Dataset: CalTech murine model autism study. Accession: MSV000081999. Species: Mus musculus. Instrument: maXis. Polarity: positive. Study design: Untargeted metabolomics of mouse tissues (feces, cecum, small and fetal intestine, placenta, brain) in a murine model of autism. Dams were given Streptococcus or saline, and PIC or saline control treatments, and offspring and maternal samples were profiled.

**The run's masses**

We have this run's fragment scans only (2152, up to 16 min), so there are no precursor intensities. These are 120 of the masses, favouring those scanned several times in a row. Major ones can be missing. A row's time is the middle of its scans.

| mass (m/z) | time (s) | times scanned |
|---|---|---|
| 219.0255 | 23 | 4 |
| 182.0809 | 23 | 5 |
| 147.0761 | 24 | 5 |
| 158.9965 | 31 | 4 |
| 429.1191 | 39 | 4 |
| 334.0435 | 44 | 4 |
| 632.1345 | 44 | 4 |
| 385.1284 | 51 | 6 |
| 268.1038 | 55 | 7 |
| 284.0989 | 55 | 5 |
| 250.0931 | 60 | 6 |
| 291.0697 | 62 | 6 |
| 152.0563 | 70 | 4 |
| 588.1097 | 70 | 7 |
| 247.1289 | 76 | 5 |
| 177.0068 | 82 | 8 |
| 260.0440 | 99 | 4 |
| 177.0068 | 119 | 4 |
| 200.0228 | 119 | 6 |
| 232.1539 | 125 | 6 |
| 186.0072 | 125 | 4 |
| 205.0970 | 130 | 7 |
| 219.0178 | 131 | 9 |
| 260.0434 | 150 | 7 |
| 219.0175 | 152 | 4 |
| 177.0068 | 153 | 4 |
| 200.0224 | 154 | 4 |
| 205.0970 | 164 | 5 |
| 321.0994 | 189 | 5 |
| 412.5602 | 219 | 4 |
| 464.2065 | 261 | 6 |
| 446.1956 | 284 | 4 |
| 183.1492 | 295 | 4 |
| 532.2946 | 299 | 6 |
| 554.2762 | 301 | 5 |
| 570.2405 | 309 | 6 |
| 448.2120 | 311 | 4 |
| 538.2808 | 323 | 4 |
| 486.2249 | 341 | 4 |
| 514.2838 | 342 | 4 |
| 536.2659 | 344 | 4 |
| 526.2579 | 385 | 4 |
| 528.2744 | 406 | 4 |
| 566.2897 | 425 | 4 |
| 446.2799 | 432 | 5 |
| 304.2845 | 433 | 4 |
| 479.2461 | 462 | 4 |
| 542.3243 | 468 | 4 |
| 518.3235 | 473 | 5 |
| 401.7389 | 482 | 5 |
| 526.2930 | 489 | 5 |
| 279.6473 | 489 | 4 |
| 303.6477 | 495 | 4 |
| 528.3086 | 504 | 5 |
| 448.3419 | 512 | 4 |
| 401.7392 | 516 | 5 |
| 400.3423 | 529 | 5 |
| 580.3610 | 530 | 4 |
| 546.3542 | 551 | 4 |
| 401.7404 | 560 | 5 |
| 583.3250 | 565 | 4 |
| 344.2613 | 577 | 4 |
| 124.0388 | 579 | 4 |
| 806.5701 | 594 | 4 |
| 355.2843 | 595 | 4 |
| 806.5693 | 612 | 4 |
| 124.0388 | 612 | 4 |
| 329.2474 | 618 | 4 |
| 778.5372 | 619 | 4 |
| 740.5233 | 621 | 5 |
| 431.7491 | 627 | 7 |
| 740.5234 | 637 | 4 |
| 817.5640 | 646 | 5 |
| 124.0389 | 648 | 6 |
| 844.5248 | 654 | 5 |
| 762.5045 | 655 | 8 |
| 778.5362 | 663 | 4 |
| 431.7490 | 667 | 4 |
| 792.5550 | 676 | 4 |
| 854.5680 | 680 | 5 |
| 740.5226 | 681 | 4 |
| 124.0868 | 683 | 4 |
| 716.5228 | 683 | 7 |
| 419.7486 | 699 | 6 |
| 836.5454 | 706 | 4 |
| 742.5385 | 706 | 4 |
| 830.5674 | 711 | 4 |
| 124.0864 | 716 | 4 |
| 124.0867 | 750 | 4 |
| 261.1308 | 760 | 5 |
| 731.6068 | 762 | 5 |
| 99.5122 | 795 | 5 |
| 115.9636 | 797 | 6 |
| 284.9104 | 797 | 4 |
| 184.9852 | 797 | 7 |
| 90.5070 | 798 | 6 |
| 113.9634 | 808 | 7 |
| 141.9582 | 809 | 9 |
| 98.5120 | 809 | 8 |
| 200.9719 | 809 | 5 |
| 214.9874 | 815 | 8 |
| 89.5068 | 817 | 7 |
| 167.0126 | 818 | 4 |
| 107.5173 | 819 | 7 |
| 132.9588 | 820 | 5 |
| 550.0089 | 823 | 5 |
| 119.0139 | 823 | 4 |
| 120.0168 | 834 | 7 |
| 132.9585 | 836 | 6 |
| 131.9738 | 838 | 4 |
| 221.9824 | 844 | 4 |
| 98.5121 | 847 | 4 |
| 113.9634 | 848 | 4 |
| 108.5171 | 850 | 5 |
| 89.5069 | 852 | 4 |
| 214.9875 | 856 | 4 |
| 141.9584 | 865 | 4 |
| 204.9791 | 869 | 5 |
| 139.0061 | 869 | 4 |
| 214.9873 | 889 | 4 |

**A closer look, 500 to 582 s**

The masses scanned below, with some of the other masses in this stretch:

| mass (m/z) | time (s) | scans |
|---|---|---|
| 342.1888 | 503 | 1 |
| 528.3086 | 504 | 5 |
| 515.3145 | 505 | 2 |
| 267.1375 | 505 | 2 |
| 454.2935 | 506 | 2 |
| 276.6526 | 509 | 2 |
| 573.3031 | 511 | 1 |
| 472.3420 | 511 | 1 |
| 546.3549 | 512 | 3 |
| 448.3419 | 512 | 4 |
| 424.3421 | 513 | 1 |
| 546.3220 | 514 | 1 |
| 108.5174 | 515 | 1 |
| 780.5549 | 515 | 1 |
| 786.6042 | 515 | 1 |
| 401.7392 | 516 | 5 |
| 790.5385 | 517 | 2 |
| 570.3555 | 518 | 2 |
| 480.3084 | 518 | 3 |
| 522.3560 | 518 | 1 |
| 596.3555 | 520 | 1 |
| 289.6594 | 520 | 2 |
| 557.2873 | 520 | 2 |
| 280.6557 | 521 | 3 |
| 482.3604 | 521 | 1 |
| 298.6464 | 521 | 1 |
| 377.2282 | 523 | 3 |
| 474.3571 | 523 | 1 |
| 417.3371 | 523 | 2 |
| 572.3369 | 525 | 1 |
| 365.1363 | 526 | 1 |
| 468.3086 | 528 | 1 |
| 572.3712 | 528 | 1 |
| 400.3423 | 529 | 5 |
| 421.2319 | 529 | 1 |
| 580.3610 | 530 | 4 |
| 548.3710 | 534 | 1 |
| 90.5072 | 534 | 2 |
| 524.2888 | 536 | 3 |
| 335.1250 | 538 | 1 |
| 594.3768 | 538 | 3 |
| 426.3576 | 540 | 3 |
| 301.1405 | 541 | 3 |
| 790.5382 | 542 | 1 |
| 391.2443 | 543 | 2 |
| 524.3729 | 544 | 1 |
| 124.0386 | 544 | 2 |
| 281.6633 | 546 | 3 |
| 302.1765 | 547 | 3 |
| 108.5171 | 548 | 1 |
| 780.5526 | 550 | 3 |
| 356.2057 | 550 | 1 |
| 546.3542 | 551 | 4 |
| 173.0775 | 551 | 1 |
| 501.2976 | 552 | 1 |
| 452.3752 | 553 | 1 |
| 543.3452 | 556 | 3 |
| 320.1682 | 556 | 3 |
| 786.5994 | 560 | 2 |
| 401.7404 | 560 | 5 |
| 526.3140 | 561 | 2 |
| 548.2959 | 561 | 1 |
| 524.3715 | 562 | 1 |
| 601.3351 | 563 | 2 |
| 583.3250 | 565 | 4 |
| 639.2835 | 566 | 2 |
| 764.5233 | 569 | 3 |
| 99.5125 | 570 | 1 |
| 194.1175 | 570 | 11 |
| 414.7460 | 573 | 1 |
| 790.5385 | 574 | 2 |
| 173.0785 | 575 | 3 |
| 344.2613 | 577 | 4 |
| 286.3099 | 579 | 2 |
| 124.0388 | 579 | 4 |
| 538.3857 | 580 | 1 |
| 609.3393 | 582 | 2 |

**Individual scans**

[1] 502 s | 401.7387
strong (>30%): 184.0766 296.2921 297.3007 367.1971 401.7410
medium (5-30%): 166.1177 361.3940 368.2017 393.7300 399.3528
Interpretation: No formula scored well. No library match.

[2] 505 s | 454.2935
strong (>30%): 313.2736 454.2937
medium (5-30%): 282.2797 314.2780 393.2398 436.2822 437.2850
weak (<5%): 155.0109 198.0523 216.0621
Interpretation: Fragments are those of a lysophosphatidylethanolamine. Mass fits LPE 16:0, C21H44NO7P, as [M+H]+.
Peaks: 454.2937 = precursor; 436.2822 = C21H43NO6P+ loss of H2O; 393.2398 = C19H38O6P+ loss of C2H7NO; 313.2736 = C19H37O3+; 282.2797 = C18H36NO+; 216.0621 = C5H15NO6P+

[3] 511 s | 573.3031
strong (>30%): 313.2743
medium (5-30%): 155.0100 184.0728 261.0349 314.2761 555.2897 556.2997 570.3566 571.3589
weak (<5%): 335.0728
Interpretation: Lipid LPI 16:0 (C25H49O12P, [M+H]+); chains and positions are not fixed.
Peaks: 555.2897 = C25H48O11P+ loss of H2O; 313.2743 = C19H37O3+; 261.0349 = C6H14O9P+; 155.0100 = C3H8O5P+

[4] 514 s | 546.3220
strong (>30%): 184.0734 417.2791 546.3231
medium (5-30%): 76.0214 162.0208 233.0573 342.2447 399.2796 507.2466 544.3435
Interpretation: Neutral losses: C5H7NO3 to 417.2791. No formula scored well. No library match.

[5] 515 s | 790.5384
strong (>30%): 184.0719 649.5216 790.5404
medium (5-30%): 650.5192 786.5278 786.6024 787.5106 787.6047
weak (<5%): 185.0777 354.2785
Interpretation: Ion formula C45H77NO8P+; adduct and structure open.
Peaks: 790.5404 = precursor; 649.5216 = C43H69O4+; 184.0719 = C5H15NO4P+

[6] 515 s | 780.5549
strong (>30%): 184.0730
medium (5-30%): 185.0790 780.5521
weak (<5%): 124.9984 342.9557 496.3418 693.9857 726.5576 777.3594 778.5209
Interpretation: [M+H]+ of PC 36:5, C44H78NO8P (rule-based lipid annotation).
Peaks: 780.5521 = precursor; 184.0730 = C5H15NO4P+

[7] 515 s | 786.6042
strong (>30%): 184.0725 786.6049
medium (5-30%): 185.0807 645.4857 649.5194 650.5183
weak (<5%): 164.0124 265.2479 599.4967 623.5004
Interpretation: Lipid: PC 36:2 (C44H84NO8P, [M+H]+). Sum composition; the individual chains are not resolved.
Peaks: 786.6049 = precursor; 645.4857 = C36H70O7P+; 185.0807 = C9H13O4+; 184.0725 = C5H15NO4P+

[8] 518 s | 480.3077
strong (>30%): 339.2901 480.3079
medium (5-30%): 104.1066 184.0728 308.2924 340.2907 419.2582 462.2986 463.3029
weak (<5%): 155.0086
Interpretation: Ion formula C23H47NO7P+; adduct and structure open.
Peaks: 480.3079 = precursor; 462.2986 = C23H45NO6P+ loss of H2O; 339.2901 = C21H39O3+; 308.2924 = C20H38NO+; 184.0728 = C5H15NO4P+; 104.1066 = C5H14NO+

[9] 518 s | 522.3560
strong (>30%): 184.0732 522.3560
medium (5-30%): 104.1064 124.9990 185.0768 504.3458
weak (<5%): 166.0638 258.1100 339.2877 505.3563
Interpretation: Fragments are those of a lysophosphatidylcholine. Mass fits LPC 18:1, C26H52NO7P, as [M+H]+. Double-bond position and branching are not determined.
Peaks: 522.3560 = precursor; 504.3458 = C26H51NO6P+ loss of H2O; 184.0732 = C5H15NO4P+; 124.9990 = C2H6O4P+; 104.1064 = C5H14NO+

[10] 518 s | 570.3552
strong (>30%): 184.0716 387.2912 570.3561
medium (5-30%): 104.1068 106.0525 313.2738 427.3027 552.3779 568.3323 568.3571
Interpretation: Level 3: LPC 22:5 | C30H52NO7P | [M+H]+.
Peaks: 570.3561 = precursor; 313.2738 = C19H37O3+; 104.1068 = C5H14NO+

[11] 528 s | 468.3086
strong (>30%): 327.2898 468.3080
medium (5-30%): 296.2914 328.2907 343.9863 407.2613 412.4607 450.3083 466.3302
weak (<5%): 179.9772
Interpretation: Level 3: LPE 17:0 | C22H46NO7P | [M+H]+. The spectrum gives chain length, not branching or attachment site.
Peaks: 468.3080 = precursor; 327.2898 = C20H39O3+

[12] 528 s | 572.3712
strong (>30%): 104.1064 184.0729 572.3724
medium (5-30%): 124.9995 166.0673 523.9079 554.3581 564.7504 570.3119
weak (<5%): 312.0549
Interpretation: Lipid: LPC 22:4 (C30H54NO7P, [M+H]+). Double-bond position and branching are not determined.
Peaks: 572.3724 = precursor; 554.3581 = C30H53NO6P+ loss of H2O; 184.0729 = C5H15NO4P+; 124.9995 = C2H6O4P+; 104.1064 = C5H14NO+

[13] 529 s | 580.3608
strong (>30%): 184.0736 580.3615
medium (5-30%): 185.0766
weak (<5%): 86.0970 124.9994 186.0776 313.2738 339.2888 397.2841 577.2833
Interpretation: Likely the lipid PC 20:1;O (C28H54NO9P, [M+H]+).
Peaks: 580.3615 = precursor; 397.2841 = C23H42O3P+; 184.0736 = C5H15NO4P+

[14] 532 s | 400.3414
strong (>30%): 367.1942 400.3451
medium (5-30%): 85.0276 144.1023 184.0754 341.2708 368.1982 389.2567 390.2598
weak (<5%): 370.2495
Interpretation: [M+H]+ of CAR 16:0, C23H45NO4 (rule-based lipid annotation).
Peaks: 400.3451 = precursor; 144.1023 = C7H14NO2+; 85.0276 = C4H5O2+

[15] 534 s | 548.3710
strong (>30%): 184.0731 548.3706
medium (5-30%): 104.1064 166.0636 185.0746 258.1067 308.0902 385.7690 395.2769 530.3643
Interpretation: Fragments are those of a lysophosphatidylcholine. Mass fits LPC 20:2, C28H54NO7P, as [M+H]+.
Peaks: 548.3706 = precursor; 308.0902 = C11H19NO7P+; 184.0731 = C5H15NO4P+; 166.0636 = C5H13NO3P+; 104.1064 = C5H14NO+

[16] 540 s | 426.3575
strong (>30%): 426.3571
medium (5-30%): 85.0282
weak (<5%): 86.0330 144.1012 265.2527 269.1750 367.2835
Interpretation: CAR 18:1, C25H47NO4, [M+H]+; acylcarnitine by its class-specific fragments. The chain is known only by its carbons and double bonds.
Peaks: 426.3571 = precursor; 367.2835 = C22H39O4+ loss of C3H9N; 144.1012 = C7H14NO2+; 85.0282 = C4H5O2+

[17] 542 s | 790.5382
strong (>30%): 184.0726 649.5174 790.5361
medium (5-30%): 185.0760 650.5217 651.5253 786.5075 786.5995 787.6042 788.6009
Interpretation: Ion formula C45H77NO8P+; adduct and structure open.
Peaks: 790.5361 = precursor; 649.5174 = C43H69O4+; 184.0726 = C5H15NO4P+

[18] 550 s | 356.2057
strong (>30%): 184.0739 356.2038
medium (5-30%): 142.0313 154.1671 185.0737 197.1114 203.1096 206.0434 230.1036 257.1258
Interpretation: No formula scored well. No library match.

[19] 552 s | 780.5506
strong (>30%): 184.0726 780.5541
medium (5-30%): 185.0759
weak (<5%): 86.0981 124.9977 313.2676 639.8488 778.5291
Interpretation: [M+H]+ of PC 36:5, C44H78NO8P (rule-based lipid annotation).
Peaks: 780.5541 = precursor; 184.0726 = C5H15NO4P+

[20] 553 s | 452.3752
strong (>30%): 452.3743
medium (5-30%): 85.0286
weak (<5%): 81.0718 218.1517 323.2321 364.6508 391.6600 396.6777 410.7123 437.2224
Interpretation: Tentative composition C27H50NO4+. A better scan would help confirm this.

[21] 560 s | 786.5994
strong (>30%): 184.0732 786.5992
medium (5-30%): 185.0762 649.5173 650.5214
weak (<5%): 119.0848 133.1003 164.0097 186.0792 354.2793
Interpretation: Level 3: PC 36:2 | C44H84NO8P | [M+H]+.
Peaks: 786.5992 = precursor; 184.0732 = C5H15NO4P+

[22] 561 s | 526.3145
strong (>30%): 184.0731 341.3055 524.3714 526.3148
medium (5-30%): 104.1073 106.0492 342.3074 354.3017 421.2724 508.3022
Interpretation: Ion formula C24H49NO9P+; adduct and structure open.
Peaks: 526.3148 = precursor; 508.3022 = C24H47NO8P+ loss of H2O; 421.2724 = C21H42O6P+; 354.3017 = C21H40NO3+; 341.3055 = C21H41O3+; 184.0731 = C5H15NO4P+; 106.0492 = C3H8NO3+; 104.1073 = C5H14NO+

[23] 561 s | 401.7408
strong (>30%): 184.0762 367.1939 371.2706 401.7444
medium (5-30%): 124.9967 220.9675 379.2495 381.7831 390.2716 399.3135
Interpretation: No formula scored well. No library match.

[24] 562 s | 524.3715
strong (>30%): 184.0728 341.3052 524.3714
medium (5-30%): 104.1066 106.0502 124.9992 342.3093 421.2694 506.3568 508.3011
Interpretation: Fragments are those of a lysophosphatidylcholine. Mass fits LPC 18:0, C26H54NO7P, as [M+H]+. Branching and the place of the chain on the backbone are not determined.
Peaks: 524.3714 = precursor; 506.3568 = C26H53NO6P+ loss of H2O; 421.2694 = C21H42O6P+; 341.3052 = C21H41O3+; 184.0728 = C5H15NO4P+; 124.9992 = C2H6O4P+; 106.0502 = C3H8NO3+; 104.1066 = C5H14NO+

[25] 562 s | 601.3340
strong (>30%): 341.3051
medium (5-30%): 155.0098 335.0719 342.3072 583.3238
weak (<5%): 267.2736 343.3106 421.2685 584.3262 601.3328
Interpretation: Lipid LPI 18:0 (C27H53O12P, [M+H]+); chains and positions are not fixed.
Peaks: 601.3328 = precursor; 583.3238 = C27H52O11P+ loss of H2O; 341.3051 = C21H41O3+; 335.0719 = C9H20O11P+; 155.0098 = C3H8O5P+

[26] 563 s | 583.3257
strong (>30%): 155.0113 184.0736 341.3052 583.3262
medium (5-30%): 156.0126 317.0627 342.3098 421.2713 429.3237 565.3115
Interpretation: Appears at about the same time as scan 25, and together they fit one molecule, C27H53O12P, as [M+H]+ there and [M+H-H2O]+ here. Without that clue: Neutral losses: C6H10O5 to 421.2713. No formula scored well. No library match.

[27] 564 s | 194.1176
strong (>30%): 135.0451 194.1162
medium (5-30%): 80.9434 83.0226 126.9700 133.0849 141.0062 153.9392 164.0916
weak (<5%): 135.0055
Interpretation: Tentative composition C11H16NO2+.

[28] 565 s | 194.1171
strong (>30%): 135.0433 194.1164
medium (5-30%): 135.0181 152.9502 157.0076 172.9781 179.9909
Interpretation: Tentative composition C11H16NO2+.
Peaks: 194.1164 = precursor; 135.0433 = C8H7O2+ loss of C3H9N

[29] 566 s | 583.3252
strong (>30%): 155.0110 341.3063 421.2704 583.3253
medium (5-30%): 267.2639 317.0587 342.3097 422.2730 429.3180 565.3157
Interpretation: Comes out with scan 25, and the two masses fit one molecule, C27H53O12P, as [M+H]+ there and [M+H-H2O]+ here. Likely the lipid LPI 18:0 (C27H53O12P, [M+H-H2O]+).
Peaks: 583.3253 = precursor; 565.3157 = C27H50O10P+ loss of H2O; 429.3180 = C24H45O6+; 421.2704 = C21H42O6P+; 341.3063 = C21H41O3+; 155.0110 = C3H8O5P+

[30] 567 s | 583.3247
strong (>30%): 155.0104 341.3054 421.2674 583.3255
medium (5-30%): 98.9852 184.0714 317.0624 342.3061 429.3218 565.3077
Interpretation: Appears at about the same time as scan 25, and together they fit one molecule, C27H53O12P, as [M+H]+ there and [M+H-H2O]+ here. Likely the lipid LPI 18:0 (C27H53O12P, [M+H-H2O]+).
Peaks: 583.3255 = precursor; 429.3218 = C24H45O6+; 341.3054 = C21H41O3+; 317.0624 = C9H18O10P+; 155.0104 = C3H8O5P+

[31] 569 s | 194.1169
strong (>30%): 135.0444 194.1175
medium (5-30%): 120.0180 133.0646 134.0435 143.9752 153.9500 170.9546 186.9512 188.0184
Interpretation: Tentative composition C11H16NO2+.

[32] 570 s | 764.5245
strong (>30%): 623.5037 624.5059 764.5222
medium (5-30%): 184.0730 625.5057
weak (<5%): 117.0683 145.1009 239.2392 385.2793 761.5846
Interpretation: Ion formula C43H75NO8P+; adduct and structure open.
Peaks: 764.5222 = precursor; 623.5037 = C41H67O4+; 184.0730 = C5H15NO4P+

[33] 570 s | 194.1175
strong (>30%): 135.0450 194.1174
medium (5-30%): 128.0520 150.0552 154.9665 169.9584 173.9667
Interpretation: Ion formula C11H16NO2+; adduct and structure open. A better scan would help confirm this.

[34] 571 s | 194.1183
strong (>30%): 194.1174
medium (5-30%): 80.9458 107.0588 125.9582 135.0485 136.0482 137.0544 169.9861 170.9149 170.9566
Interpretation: Ion formula C11H16NO2+; adduct and structure open. A better scan would help confirm this.

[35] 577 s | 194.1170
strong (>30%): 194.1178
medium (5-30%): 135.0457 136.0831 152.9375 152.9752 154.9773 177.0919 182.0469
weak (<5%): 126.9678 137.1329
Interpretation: Tentative composition C11H16NO2+.

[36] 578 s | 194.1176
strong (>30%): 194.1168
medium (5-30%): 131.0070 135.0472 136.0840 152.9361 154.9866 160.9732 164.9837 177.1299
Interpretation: Tentative composition C11H16NO2+.

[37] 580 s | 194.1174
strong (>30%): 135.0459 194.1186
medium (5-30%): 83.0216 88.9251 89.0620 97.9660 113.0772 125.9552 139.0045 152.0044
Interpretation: Tentative composition C11H16NO2+.

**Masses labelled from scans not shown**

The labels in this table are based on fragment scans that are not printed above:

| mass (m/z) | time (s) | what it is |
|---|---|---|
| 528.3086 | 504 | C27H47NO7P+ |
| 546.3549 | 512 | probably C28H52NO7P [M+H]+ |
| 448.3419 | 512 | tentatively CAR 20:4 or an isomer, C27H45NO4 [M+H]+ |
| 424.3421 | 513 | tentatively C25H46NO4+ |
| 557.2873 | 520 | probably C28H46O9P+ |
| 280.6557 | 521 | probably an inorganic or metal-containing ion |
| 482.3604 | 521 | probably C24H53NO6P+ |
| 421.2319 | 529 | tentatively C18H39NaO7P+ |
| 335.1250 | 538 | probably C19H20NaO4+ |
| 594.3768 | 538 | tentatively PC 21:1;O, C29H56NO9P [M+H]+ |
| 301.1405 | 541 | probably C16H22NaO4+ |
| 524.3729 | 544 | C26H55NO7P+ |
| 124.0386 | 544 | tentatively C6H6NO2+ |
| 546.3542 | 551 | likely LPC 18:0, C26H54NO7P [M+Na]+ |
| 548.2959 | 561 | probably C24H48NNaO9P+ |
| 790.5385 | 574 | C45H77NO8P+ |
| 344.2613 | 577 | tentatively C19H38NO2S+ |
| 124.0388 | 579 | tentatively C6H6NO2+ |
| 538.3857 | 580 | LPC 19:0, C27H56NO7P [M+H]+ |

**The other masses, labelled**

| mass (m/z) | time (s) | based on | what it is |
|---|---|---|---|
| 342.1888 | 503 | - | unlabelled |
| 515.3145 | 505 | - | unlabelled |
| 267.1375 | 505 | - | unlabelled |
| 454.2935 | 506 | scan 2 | LPE 16:0, C21H44NO7P [M+H]+ |
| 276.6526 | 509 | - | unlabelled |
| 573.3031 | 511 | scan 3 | LPI 16:0, C25H49O12P [M+H]+ |
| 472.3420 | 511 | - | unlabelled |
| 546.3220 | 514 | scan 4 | unlabelled |
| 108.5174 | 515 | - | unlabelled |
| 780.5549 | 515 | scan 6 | PC 36:5, C44H78NO8P [M+H]+ |
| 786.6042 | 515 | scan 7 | PC 36:2, C44H84NO8P [M+H]+ |
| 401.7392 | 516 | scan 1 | unlabelled |
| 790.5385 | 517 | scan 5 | C45H77NO8P+ |
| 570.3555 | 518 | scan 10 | LPC 22:5, C30H52NO7P [M+H]+ |
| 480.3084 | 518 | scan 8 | C23H47NO7P+ |
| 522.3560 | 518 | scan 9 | LPC 18:1, C26H52NO7P [M+H]+ |
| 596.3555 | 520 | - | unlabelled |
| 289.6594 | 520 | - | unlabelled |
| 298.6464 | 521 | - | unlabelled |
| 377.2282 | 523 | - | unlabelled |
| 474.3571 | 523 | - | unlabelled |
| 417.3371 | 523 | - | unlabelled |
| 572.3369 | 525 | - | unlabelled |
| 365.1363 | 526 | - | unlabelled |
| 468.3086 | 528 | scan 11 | LPE 17:0, C22H46NO7P [M+H]+ |
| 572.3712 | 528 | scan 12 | LPC 22:4, C30H54NO7P [M+H]+ |
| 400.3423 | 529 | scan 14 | CAR 16:0, C23H45NO4 [M+H]+ |
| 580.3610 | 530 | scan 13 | likely PC 20:1;O, C28H54NO9P [M+H]+ |
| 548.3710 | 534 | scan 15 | LPC 20:2, C28H54NO7P [M+H]+ |
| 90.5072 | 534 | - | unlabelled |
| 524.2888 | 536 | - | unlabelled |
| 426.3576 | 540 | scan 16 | CAR 18:1, C25H47NO4 [M+H]+ |
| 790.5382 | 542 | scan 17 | C45H77NO8P+ |
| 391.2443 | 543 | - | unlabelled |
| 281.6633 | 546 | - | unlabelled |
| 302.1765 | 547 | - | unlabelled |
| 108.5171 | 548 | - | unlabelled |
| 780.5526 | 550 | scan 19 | PC 36:5, C44H78NO8P [M+H]+ |
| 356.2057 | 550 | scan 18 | unlabelled |
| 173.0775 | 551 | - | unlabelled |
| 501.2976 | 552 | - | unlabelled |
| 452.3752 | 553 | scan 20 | tentatively C27H50NO4+ |
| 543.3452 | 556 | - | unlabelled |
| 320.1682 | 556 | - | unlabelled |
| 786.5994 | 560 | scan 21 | PC 36:2, C44H84NO8P [M+H]+ |
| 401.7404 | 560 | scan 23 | unlabelled |
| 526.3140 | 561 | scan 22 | C24H49NO9P+ |
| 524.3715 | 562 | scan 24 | LPC 18:0, C26H54NO7P [M+H]+ |
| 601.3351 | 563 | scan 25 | LPI 18:0, C27H53O12P [M+H]+ |
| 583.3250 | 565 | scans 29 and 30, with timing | probably [M+H-H2O]+ of the molecule that gives 601.3351 (LPI 18:0) |
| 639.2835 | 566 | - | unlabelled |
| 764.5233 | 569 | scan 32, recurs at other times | C43H75NO8P+ (perhaps background, or a peak's tail) |
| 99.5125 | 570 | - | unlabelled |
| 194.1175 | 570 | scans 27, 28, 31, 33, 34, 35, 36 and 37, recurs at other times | tentatively C11H16NO2+ (perhaps background, or a peak's tail) |
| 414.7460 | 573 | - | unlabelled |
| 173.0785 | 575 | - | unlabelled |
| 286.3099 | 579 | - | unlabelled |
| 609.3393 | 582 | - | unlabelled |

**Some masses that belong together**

- At 563 s, 2 masses probably come from one molecule, LPI 18:0 (C27H53O12P): 601.3351 [M+H]+ and 583.3250 [M+H-H2O]+.